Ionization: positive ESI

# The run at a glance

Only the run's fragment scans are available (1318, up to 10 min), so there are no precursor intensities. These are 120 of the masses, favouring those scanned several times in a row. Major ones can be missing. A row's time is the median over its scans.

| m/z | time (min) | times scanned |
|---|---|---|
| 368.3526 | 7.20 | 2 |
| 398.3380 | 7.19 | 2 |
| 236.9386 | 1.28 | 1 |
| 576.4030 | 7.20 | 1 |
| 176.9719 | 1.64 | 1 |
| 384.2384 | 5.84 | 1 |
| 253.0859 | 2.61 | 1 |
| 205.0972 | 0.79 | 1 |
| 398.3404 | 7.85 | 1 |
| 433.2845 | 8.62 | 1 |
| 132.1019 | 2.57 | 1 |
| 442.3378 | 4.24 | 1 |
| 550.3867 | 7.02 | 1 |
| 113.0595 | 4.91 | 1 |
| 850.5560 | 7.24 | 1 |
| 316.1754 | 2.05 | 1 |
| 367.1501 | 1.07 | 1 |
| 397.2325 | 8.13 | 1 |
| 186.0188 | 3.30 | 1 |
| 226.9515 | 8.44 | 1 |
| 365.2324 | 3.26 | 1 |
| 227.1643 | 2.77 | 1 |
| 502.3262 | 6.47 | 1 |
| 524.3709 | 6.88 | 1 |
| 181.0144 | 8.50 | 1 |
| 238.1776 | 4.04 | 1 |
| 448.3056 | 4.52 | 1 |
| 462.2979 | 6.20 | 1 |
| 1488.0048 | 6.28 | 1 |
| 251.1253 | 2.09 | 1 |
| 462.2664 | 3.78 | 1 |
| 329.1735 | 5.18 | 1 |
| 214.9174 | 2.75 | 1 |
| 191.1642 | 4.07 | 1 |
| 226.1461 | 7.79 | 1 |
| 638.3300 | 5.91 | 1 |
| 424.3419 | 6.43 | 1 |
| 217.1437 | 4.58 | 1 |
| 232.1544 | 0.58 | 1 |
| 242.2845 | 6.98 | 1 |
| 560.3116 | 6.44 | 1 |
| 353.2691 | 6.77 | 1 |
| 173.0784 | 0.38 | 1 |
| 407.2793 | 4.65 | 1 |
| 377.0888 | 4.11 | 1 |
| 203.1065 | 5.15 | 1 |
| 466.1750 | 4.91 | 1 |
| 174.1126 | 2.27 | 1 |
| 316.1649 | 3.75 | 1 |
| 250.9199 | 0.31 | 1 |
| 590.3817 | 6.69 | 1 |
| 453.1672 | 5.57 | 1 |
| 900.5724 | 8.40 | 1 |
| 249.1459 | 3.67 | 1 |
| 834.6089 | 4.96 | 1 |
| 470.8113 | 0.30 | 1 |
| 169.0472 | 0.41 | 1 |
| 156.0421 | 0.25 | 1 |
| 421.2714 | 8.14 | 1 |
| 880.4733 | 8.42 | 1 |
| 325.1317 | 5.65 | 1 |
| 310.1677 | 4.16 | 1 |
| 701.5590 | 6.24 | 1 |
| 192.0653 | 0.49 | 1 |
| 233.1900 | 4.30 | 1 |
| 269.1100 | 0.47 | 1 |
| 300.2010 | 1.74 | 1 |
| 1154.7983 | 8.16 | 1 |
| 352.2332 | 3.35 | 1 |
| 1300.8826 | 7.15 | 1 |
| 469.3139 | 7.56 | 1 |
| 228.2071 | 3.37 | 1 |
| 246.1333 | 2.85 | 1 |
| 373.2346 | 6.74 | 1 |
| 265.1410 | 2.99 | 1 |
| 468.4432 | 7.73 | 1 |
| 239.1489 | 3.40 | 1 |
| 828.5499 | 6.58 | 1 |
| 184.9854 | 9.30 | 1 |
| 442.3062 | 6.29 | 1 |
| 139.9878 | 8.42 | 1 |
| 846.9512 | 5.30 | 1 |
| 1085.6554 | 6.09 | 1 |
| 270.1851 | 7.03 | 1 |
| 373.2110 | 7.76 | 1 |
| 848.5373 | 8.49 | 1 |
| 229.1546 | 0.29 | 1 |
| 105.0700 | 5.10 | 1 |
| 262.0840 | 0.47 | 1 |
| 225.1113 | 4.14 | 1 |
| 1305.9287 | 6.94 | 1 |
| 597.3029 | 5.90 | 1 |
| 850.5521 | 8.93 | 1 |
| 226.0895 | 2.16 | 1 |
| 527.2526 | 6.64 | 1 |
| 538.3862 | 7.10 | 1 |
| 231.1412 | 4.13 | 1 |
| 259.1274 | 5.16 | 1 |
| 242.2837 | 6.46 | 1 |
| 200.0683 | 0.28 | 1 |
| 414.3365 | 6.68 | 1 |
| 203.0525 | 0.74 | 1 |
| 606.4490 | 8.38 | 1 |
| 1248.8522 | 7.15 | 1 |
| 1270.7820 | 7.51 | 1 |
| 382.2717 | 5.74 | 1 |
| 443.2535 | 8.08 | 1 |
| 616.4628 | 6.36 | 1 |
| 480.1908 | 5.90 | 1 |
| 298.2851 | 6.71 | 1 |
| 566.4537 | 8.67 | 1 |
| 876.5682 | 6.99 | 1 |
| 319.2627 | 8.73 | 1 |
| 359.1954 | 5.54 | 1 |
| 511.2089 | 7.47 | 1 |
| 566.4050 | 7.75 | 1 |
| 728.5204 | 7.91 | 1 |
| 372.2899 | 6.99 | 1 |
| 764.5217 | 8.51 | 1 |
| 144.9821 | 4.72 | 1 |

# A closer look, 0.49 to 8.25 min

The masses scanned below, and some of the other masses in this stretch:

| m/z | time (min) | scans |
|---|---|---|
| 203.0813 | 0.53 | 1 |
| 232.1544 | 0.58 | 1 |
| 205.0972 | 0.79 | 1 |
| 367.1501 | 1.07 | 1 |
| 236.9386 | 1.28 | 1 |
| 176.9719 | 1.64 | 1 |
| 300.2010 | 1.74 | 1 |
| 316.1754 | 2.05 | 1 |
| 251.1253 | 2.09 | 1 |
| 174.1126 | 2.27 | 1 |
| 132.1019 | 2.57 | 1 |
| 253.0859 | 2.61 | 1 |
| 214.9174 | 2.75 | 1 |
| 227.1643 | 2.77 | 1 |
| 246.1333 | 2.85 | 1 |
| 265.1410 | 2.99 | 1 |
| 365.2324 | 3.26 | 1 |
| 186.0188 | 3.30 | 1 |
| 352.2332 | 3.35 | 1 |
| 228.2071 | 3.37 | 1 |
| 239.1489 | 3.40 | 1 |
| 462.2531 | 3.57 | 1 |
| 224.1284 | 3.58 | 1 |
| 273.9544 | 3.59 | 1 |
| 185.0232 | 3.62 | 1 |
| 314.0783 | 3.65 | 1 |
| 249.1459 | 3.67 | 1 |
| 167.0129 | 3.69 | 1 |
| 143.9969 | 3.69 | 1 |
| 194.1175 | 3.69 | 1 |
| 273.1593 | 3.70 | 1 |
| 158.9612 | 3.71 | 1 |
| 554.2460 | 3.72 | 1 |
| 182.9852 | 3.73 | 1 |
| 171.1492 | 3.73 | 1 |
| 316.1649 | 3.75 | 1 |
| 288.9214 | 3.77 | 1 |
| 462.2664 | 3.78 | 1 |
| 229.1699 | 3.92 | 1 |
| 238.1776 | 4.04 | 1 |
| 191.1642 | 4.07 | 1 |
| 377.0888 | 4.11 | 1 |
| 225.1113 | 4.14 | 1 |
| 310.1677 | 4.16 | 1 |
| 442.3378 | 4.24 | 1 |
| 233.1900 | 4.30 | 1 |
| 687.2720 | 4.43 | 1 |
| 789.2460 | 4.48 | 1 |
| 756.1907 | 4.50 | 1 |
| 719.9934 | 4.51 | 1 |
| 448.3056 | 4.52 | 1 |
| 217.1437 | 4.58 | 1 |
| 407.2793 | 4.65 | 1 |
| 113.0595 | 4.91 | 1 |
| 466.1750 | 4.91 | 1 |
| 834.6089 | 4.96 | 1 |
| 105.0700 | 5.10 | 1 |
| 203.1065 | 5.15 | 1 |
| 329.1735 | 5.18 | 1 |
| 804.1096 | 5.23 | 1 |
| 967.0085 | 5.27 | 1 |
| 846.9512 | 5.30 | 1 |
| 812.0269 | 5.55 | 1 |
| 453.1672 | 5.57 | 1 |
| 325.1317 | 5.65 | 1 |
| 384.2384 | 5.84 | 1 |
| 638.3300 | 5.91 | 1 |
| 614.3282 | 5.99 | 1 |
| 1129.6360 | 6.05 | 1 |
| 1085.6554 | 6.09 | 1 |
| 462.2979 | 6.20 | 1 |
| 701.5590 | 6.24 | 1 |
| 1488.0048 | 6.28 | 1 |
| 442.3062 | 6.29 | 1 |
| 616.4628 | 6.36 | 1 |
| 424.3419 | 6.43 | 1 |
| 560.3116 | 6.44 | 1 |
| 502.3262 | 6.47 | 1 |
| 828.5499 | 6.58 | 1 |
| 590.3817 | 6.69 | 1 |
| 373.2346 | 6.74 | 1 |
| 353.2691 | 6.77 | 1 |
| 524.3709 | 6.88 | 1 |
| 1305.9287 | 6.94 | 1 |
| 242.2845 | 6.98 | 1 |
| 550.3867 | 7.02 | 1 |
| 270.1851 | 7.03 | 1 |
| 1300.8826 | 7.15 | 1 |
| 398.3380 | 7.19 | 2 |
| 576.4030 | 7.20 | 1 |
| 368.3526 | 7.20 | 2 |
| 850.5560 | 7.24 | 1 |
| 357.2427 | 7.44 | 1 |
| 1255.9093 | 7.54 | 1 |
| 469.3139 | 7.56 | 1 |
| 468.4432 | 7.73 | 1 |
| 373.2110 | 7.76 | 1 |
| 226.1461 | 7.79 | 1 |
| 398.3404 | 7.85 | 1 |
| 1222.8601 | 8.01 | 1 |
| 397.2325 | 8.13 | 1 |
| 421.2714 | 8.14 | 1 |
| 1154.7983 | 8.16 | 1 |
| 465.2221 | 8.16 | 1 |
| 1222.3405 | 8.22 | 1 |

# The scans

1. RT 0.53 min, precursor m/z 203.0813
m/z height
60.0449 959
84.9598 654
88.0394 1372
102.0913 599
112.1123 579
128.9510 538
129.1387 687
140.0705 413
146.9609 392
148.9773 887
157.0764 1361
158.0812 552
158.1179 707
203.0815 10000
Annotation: Likely formula C11H10N2O2 ([M+H]+, ion C11H11N2O2+).

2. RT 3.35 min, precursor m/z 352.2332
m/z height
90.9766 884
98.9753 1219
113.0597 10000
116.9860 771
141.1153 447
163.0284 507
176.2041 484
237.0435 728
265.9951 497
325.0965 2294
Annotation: Tentative formulas, best first: C16H34NO7+ 0.12. Low-mass fragments fit 113.0597 C6H9O2+.

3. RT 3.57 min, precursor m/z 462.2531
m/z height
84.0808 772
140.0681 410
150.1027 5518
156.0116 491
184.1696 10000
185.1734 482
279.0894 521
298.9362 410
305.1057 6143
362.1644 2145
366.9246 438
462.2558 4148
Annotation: Tentative formulas, best first: C23H36N5O3S+ 0.10. Low-mass fragments fit 150.1027 C8H12N3+, 84.0808 C5H10N+.

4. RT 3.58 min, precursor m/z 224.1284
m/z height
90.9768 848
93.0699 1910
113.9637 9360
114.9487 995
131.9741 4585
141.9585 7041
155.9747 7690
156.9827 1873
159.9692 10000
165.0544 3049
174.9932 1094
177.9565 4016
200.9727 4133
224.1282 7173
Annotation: Best ion formula, uncertain: C12H18NO3+. The call may need more than this one scan. Some main peaks are unassigned, so the spectrum may be mixed.

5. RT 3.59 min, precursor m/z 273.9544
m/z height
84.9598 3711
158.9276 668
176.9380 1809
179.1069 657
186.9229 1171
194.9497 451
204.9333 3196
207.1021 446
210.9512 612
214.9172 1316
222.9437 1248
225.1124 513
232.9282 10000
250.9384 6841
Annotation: Reads as inorganic or metal-containing ion. Confidence 0.80.

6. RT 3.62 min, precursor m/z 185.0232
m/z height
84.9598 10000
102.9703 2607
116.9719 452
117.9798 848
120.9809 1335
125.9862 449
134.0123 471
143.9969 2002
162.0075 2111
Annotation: Probably not a sample metabolite as such: calcium adduct ion, CaC5H9N2O3+. Confidence 0.93.

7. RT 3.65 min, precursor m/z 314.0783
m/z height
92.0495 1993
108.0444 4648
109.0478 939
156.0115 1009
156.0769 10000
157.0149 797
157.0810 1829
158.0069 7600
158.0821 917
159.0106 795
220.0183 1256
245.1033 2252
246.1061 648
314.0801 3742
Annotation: Low-mass fragments fit 156.0769 C6H10N3O2+, 108.0444 C6H6NO+, 92.0495 C6H6N+.

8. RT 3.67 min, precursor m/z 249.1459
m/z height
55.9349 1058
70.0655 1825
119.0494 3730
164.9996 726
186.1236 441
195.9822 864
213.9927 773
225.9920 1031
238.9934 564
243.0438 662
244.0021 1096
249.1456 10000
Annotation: Reads as inorganic or metal-containing ion. This scan alone may not settle the call. Confidence 0.78.

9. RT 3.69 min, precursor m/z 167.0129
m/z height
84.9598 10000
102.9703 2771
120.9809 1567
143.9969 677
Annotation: Reads as inorganic or metal-containing ion. Confidence 0.80.

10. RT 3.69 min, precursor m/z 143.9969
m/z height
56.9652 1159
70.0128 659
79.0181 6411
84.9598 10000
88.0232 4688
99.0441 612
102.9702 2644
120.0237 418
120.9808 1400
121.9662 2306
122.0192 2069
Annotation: Reads as inorganic or metal-containing ion. This scan alone may not settle the call. Confidence 0.78.

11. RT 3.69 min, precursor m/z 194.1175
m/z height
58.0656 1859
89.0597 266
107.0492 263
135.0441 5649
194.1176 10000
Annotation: [M]+ of C11H16NO2; best candidate, uncertain: (4-carboxyphenyl)methyl-trimethylazanium, C[N+](C)(C)Cc1ccc(C(=O)O)cc1. Confidence 0.58.
Assigned peaks: m/z 58.0656 C3H8N+; m/z 107.0492 C7H7O+; m/z 135.0441 C8H7O2+; m/z 194.1176 precursor
Ranked candidates for C11H16NO2 [M]+: (4-carboxyphenyl)methyl-trimethylazanium, C[N+](C)(C)Cc1ccc(C(=O)O)cc1 (0.58); (3-carboxyphenyl)methyl-trimethylazanium, C[N+](C)(C)Cc1cccc(C(=O)O)c1 (0.06); none of these (0.36)

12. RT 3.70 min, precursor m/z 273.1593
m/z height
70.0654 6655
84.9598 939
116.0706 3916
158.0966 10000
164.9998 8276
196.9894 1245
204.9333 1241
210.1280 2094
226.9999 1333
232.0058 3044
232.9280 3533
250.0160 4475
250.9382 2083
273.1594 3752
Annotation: Best ion formula, uncertain: C16H21N2O2+.

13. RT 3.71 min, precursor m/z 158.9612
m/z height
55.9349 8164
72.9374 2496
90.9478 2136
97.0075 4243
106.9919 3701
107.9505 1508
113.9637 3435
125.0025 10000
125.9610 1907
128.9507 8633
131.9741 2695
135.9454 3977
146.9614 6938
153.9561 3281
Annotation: Reads as inorganic or metal-containing ion. Confidence 0.80.

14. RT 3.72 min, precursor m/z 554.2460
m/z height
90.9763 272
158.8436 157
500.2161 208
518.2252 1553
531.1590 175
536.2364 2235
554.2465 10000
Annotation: Precursor loses H2O to 536.2364, 2 H2O to 518.2252.

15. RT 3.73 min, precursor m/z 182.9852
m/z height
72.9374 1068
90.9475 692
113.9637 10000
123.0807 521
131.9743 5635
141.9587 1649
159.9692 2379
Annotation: Reads as inorganic or metal-containing ion. Confidence 0.80.

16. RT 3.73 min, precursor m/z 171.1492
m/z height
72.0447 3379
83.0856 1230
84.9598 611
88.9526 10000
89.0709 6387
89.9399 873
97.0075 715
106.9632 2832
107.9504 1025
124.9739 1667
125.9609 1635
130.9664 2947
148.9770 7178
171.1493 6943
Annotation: Likely formula C9H18N2O ([M+H]+, ion C9H19N2O+). Some main peaks are unassigned, so the spectrum may be mixed.

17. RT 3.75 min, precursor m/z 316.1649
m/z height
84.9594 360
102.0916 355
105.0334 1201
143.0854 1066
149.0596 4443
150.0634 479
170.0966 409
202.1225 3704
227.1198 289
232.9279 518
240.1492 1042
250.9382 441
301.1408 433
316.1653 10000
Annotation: Tentative formulas, best first: C17H22N3O3+ 0.33; C13H28NNaO4P+ 0.20. Low-mass fragments fit 170.0966 C12H12N+, 143.0854 C11H11+, 102.0916 C5H12NO+.

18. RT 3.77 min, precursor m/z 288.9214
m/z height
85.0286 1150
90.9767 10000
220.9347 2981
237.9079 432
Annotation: Reads as inorganic or metal-containing ion. Confidence 0.80.

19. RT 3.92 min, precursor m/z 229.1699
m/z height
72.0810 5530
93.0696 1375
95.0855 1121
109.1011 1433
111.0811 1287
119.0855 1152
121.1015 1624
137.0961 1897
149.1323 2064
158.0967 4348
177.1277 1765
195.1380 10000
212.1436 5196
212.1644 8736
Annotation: Best ion formula, uncertain: C15H21N2+. Confidence 0.73.
Assigned peaks: m/z 72.0810 C4H10N+; m/z 93.0696 C7H9+; m/z 95.0855 C7H11+; m/z 109.1011 C8H13+; m/z 119.0855 C9H11+; m/z 121.1015 C9H13+; m/z 149.1323 C11H17+; m/z 158.0967 C11H12N+; m/z 212.1436 C15H18N+
Ranked candidates for C15H20N2 [M+H]+: Cc1ccc2[nH]c3c(c2c1)CN(C(C)C)CC3 (0.11); none of these (0.89)

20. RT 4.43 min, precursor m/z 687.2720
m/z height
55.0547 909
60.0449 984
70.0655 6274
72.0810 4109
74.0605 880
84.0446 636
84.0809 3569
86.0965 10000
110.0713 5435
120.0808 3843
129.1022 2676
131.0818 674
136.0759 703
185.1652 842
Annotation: Tentative formulas, best first: C29H43N4O15+ 0.11. Low-mass fragments fit 136.0759 C8H10NO+, 131.0818 C5H11N2O2+, 129.1022 C6H13N2O+, 120.0808 C8H10N+, 110.0713 C5H8N3+, 86.0965 C5H12N+, 84.0809 C5H10N+, 84.0446 C4H6NO+, 74.0605 C3H8NO+, 72.0810 C4H10N+, 70.0655 C4H8N+, 60.0449 C2H6NO+, 55.0547 C4H7+. Often a marker: 120.0808 (phenylalanine immonium), 110.0713 (histidine immonium), 86.0965 (leucine or isoleucine immonium); isomers are possible.

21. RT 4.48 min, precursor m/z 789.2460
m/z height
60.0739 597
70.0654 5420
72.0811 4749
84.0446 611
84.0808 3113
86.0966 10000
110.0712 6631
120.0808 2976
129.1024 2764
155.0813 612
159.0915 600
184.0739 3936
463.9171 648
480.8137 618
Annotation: Low-mass fragments fit 159.0915 C10H11N2+, 155.0813 C7H11N2O2+, 129.1024 C6H13N2O+, 120.0808 C8H10N+, 110.0712 C5H8N3+, 86.0966 C5H12N+, 84.0808 C5H10N+, 84.0446 C4H6NO+, 72.0811 C4H10N+, 70.0654 C4H8N+. Often a marker: 120.0808 (phenylalanine immonium), 110.0712 (histidine immonium), 84.0808 (lysine or pipecolate immonium); isomers are possible.

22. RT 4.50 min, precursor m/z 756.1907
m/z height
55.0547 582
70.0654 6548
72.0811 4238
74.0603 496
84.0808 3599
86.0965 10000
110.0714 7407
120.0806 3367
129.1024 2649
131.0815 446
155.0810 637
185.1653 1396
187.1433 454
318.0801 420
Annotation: Low-mass fragments fit 129.1024 C6H13N2O+, 120.0806 C8H10N+, 110.0714 C5H8N3+, 86.0965 C5H12N+, 84.0808 C5H10N+, 72.0811 C4H10N+, 70.0654 C4H8N+, 55.0547 C4H7+. Often a marker: 120.0806 (phenylalanine immonium), 110.0714 (histidine immonium), 86.0965 (leucine or isoleucine immonium); isomers are possible.

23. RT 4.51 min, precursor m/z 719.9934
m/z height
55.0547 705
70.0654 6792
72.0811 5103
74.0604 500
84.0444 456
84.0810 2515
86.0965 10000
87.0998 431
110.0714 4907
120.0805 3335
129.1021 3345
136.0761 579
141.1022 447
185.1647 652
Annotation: Low-mass fragments fit 136.0761 C8H10NO+, 129.1021 C6H13N2O+, 120.0805 C8H10N+, 110.0714 C5H8N3+, 86.0965 C5H12N+, 84.0810 C5H10N+, 72.0811 C4H10N+, 70.0654 C4H8N+, 55.0547 C4H7+. Often a marker: 120.0805 (phenylalanine immonium), 110.0714 (histidine immonium), 86.0965 (leucine or isoleucine immonium); isomers are possible.

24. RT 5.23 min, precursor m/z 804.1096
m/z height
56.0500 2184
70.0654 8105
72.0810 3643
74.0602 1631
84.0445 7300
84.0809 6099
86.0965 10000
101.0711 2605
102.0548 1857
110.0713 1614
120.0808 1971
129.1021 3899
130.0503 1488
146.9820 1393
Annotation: Low-mass fragments fit 130.0503 C5H8NO3+, 129.1021 C6H13N2O+, 120.0808 C8H10N+, 110.0713 C5H8N3+, 102.0548 C4H8NO2+, 101.0711 C4H9N2O+, 86.0965 C5H12N+, 84.0809 C5H10N+, 84.0445 C4H6NO+, 74.0602 C3H8NO+, 72.0810 C4H10N+, 70.0654 C4H8N+, 56.0500 C3H6N+. Often a marker: 120.0808 (phenylalanine immonium), 110.0713 (histidine immonium), 84.0809 (lysine or pipecolate immonium); isomers are possible.

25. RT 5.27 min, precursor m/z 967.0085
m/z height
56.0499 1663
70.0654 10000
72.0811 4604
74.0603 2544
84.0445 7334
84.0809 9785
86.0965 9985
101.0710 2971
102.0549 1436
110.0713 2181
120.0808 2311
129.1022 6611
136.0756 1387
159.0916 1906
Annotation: Low-mass fragments fit 159.0916 C10H11N2+, 136.0756 C8H10NO+, 129.1022 C6H13N2O+, 120.0808 C8H10N+, 110.0713 C5H8N3+, 102.0549 C4H8NO2+, 101.0710 C4H9N2O+, 86.0965 C5H12N+, 84.0809 C5H10N+, 84.0445 C4H6NO+, 74.0603 C3H8NO+, 72.0811 C4H10N+, 70.0654 C4H8N+, 56.0499 C3H6N+. Often a marker: 159.0916 (tryptophan immonium), 120.0808 (phenylalanine immonium), 110.0713 (histidine immonium); isomers are possible.

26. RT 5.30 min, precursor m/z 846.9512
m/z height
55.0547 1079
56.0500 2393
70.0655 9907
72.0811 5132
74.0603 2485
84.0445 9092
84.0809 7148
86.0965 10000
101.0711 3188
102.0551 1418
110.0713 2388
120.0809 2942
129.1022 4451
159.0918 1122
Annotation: Low-mass fragments fit 159.0918 C10H11N2+, 129.1022 C6H13N2O+, 120.0809 C8H10N+, 110.0713 C5H8N3+, 102.0551 C4H8NO2+, 101.0711 C4H9N2O+, 86.0965 C5H12N+, 84.0809 C5H10N+, 84.0445 C4H6NO+, 74.0603 C3H8NO+, 72.0811 C4H10N+, 70.0655 C4H8N+, 56.0500 C3H6N+, 55.0547 C4H7+. Often a marker: 120.0809 (phenylalanine immonium), 110.0713 (histidine immonium), 86.0965 (leucine or isoleucine immonium); isomers are possible.

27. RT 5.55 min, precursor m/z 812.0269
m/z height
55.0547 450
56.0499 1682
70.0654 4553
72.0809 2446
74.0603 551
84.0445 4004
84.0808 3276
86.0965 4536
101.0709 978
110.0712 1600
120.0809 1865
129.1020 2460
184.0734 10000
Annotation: Low-mass fragments fit 129.1020 C6H13N2O+, 120.0809 C8H10N+, 110.0712 C5H8N3+, 101.0709 C4H9N2O+, 86.0965 C5H12N+, 84.0808 C5H10N+, 84.0445 C4H6NO+, 74.0603 C3H8NO+, 72.0809 C4H10N+, 70.0654 C4H8N+, 56.0499 C3H6N+. Often a marker: 120.0809 (phenylalanine immonium), 110.0712 (histidine immonium), 84.0808 (lysine or pipecolate immonium); isomers are possible.

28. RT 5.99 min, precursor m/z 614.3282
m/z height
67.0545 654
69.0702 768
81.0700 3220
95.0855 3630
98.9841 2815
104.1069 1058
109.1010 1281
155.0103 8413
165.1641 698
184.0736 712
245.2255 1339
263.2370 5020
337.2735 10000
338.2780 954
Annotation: Tentatively the lipid LPI 18:2 (C27H49O12P, [M+NH4]+). Confidence 0.54.
Assigned peaks: m/z 67.0545 C5H7+; m/z 69.0702 C5H9+; m/z 81.0700 C6H9+; m/z 95.0855 C7H11+; m/z 98.9841 H4O4P+; m/z 109.1010 C8H13+; m/z 155.0103 C3H8O5P+; m/z 165.1641 C12H21+; m/z 184.0736 C5H15NO4P+; m/z 245.2255 C18H29+; m/z 263.2370 C18H31O+; m/z 337.2735 C21H37O3+

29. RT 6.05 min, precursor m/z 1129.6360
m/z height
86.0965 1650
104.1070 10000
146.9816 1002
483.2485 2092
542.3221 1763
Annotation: Low-mass fragments fit 104.1070 C5H14NO+, 86.0965 C5H12N+. Often a marker: 104.1070 (choline); isomers are possible.

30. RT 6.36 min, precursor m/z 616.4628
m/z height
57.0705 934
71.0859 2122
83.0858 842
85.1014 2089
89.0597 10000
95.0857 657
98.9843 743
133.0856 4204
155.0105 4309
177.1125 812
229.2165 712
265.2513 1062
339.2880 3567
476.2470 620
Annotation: [M+NH4]+ of C30H62O11; a weak lead is CCCCCCCCCCOCCOCCOCCOCCOCCOCCOCCOCCOCCOCCO or something close to it. Confidence 0.53. Class: Organooxygen compounds.
Assigned peaks: m/z 57.0705 C4H9+; m/z 71.0859 C5H11+; m/z 83.0858 C6H11+; m/z 85.1014 C6H13+; m/z 89.0597 C4H9O2+; m/z 95.0857 C7H11+; m/z 133.0856 C6H13O3+; m/z 177.1125 C8H17O4+; m/z 229.2165 C14H29O2+
Ranked candidates for C30H62O11 [M+NH4]+: CCCCCCCCCCOCCOCCOCCOCCOCCOCCOCCOCCOCCOCCO (0.39); CCCCCCCCCCCCOOCCOCCOCCOCCOCCOCCOCCOCCOCCO (0.09); none of these (0.52)

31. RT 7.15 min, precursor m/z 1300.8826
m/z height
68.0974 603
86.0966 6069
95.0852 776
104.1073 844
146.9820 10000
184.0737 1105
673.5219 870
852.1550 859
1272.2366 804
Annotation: Low-mass fragments fit 104.1073 C5H14NO+, 95.0852 C7H11+, 86.0966 C5H12N+.

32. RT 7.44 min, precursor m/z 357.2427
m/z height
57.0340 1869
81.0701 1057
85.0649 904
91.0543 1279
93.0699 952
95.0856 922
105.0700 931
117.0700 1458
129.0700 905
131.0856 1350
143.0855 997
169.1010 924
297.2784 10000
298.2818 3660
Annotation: Best ion formula, uncertain: C23H33O3+. Possibly formed in the source. Some main peaks are unassigned, so the spectrum may be mixed.

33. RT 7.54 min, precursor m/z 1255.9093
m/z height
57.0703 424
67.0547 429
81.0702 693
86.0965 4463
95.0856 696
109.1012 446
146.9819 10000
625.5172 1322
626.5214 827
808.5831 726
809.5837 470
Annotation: Low-mass fragments fit 95.0856 C7H11+, 86.0965 C5H12N+, 81.0702 C6H9+.

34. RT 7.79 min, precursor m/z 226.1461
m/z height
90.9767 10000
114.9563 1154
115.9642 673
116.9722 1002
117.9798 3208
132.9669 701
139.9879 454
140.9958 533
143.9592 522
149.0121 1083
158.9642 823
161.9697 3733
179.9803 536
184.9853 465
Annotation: Reads as inorganic or metal-containing ion. Confidence 0.80.

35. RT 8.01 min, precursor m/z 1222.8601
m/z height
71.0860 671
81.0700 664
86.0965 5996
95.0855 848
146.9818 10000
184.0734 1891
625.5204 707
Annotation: Low-mass fragments fit 95.0855 C7H11+, 86.0965 C5H12N+, 81.0700 C6H9+, 71.0860 C5H11+.

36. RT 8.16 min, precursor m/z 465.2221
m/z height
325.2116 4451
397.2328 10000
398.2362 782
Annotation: Unassigned.

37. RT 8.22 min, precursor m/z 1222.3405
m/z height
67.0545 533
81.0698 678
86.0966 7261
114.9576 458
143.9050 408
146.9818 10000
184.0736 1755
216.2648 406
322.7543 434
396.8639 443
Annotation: Low-mass fragments fit 86.0966 C5H12N+, 81.0698 C6H9+, 67.0545 C5H7+.

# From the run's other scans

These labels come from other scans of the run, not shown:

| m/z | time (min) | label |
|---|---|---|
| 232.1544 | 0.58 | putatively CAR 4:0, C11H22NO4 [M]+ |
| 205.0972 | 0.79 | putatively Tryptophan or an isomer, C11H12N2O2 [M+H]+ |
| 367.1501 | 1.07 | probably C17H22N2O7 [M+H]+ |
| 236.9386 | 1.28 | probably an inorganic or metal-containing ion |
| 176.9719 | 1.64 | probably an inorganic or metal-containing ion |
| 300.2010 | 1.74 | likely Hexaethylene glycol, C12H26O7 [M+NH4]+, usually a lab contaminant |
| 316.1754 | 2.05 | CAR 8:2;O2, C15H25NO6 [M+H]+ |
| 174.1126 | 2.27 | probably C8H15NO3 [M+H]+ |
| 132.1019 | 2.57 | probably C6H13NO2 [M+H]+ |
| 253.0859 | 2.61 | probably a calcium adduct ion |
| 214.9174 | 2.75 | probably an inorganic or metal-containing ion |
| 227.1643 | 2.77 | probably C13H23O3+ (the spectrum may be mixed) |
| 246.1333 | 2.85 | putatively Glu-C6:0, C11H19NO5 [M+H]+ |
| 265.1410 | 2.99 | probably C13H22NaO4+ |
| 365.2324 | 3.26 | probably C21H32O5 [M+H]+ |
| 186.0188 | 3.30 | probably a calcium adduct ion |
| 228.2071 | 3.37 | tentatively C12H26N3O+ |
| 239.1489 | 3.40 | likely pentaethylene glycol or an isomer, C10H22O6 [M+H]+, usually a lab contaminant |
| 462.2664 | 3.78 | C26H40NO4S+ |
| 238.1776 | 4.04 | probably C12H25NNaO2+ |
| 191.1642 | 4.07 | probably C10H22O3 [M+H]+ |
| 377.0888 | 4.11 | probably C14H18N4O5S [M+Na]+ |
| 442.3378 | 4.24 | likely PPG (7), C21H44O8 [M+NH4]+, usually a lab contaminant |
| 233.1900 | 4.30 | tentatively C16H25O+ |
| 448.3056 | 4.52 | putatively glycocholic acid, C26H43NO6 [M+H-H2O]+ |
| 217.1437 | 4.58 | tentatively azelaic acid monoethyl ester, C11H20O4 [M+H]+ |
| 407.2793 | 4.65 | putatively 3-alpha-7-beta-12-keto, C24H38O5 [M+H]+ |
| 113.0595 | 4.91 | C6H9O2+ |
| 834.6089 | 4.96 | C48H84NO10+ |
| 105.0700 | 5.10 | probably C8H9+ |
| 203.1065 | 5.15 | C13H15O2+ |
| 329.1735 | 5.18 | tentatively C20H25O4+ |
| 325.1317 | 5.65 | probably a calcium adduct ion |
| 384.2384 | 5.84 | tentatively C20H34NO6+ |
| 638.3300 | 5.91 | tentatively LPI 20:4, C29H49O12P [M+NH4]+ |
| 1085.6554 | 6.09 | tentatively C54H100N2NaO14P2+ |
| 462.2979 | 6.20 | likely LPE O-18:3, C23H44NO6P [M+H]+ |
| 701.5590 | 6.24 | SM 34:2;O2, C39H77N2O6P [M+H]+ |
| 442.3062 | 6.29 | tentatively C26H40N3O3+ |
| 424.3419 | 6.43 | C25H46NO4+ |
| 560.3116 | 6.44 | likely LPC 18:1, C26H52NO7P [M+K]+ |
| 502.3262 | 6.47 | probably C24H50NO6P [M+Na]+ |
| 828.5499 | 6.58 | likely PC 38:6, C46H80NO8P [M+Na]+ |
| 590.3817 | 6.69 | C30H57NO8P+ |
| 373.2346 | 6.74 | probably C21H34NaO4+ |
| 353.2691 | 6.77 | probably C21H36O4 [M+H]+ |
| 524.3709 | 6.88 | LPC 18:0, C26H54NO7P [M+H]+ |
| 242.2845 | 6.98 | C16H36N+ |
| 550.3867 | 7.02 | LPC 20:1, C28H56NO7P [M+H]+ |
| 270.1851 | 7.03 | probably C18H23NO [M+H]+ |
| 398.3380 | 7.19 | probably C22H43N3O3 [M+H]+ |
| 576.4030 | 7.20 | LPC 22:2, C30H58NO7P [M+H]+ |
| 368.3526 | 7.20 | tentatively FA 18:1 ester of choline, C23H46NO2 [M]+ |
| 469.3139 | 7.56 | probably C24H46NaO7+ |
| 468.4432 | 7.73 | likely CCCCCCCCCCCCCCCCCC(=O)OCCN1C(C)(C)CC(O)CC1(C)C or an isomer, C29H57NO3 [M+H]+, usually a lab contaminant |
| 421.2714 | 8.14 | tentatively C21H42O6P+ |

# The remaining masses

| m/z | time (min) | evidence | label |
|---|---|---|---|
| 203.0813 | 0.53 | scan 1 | probably C11H10N2O2 [M+H]+ |
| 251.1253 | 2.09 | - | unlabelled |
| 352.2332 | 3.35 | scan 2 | unlabelled |
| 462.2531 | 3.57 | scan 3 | unlabelled |
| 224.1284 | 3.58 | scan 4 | tentatively C12H18NO3+ (the spectrum may be mixed) |
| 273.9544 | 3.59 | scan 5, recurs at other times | probably an inorganic or metal-containing ion (perhaps background, or a peak's tail) |
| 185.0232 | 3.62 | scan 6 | probably a calcium adduct ion |
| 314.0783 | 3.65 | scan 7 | unlabelled |
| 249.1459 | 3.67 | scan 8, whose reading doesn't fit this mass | unlabelled |
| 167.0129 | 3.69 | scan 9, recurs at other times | probably an inorganic or metal-containing ion (perhaps background, or a peak's tail) |
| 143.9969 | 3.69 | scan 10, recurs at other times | probably an inorganic or metal-containing ion (perhaps background, or a peak's tail) |
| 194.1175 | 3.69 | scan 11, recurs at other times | tentatively (4-carboxyphenyl)methyl-trimethylazanium, C11H16NO2 [M]+, usually a lab contaminant (perhaps background, or a peak's tail) |
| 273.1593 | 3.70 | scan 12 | tentatively C16H21N2O2+ |
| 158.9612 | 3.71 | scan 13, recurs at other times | probably an inorganic or metal-containing ion (perhaps background, or a peak's tail) |
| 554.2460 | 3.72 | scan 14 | unlabelled |
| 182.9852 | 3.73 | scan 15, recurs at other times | probably an inorganic or metal-containing ion (perhaps background, or a peak's tail) |
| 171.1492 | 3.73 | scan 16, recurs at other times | probably C9H18N2O [M+H]+ (the spectrum may be mixed) (perhaps background, or a peak's tail) |
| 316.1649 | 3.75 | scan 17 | unlabelled |
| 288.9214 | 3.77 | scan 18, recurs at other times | probably an inorganic or metal-containing ion (perhaps background, or a peak's tail) |
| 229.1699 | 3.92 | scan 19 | tentatively C15H21N2+ |
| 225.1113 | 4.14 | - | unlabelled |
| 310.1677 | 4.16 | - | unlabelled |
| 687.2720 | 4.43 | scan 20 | unlabelled |
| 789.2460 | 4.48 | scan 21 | unlabelled |
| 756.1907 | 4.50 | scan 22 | unlabelled |
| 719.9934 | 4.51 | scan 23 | unlabelled |
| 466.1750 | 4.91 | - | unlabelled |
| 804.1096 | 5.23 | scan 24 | unlabelled |
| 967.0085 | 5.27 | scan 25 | unlabelled |
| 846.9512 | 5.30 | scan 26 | unlabelled |
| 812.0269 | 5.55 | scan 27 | unlabelled |
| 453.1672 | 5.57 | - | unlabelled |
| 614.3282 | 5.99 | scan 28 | tentatively LPI 18:2, C27H49O12P [M+NH4]+ |
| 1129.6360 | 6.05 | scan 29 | unlabelled |
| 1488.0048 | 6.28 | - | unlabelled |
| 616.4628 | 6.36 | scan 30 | tentatively CCCCCCCCCCOCCOCCOCCOCCOCCOCCOCCOCCOCCOCCO or an isomer, C30H62O11 [M+NH4]+, usually a lab contaminant |
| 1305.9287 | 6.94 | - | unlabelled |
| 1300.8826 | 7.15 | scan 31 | unlabelled |
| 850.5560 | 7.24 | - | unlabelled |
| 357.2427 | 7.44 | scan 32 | tentatively C23H33O3+ (the spectrum may be mixed) |
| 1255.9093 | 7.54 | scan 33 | unlabelled |
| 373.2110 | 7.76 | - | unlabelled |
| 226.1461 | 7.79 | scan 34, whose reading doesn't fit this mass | unlabelled |
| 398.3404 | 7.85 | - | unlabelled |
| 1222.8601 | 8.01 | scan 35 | unlabelled |
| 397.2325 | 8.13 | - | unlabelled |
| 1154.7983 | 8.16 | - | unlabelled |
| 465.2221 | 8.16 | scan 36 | unlabelled |
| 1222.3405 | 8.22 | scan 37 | unlabelled |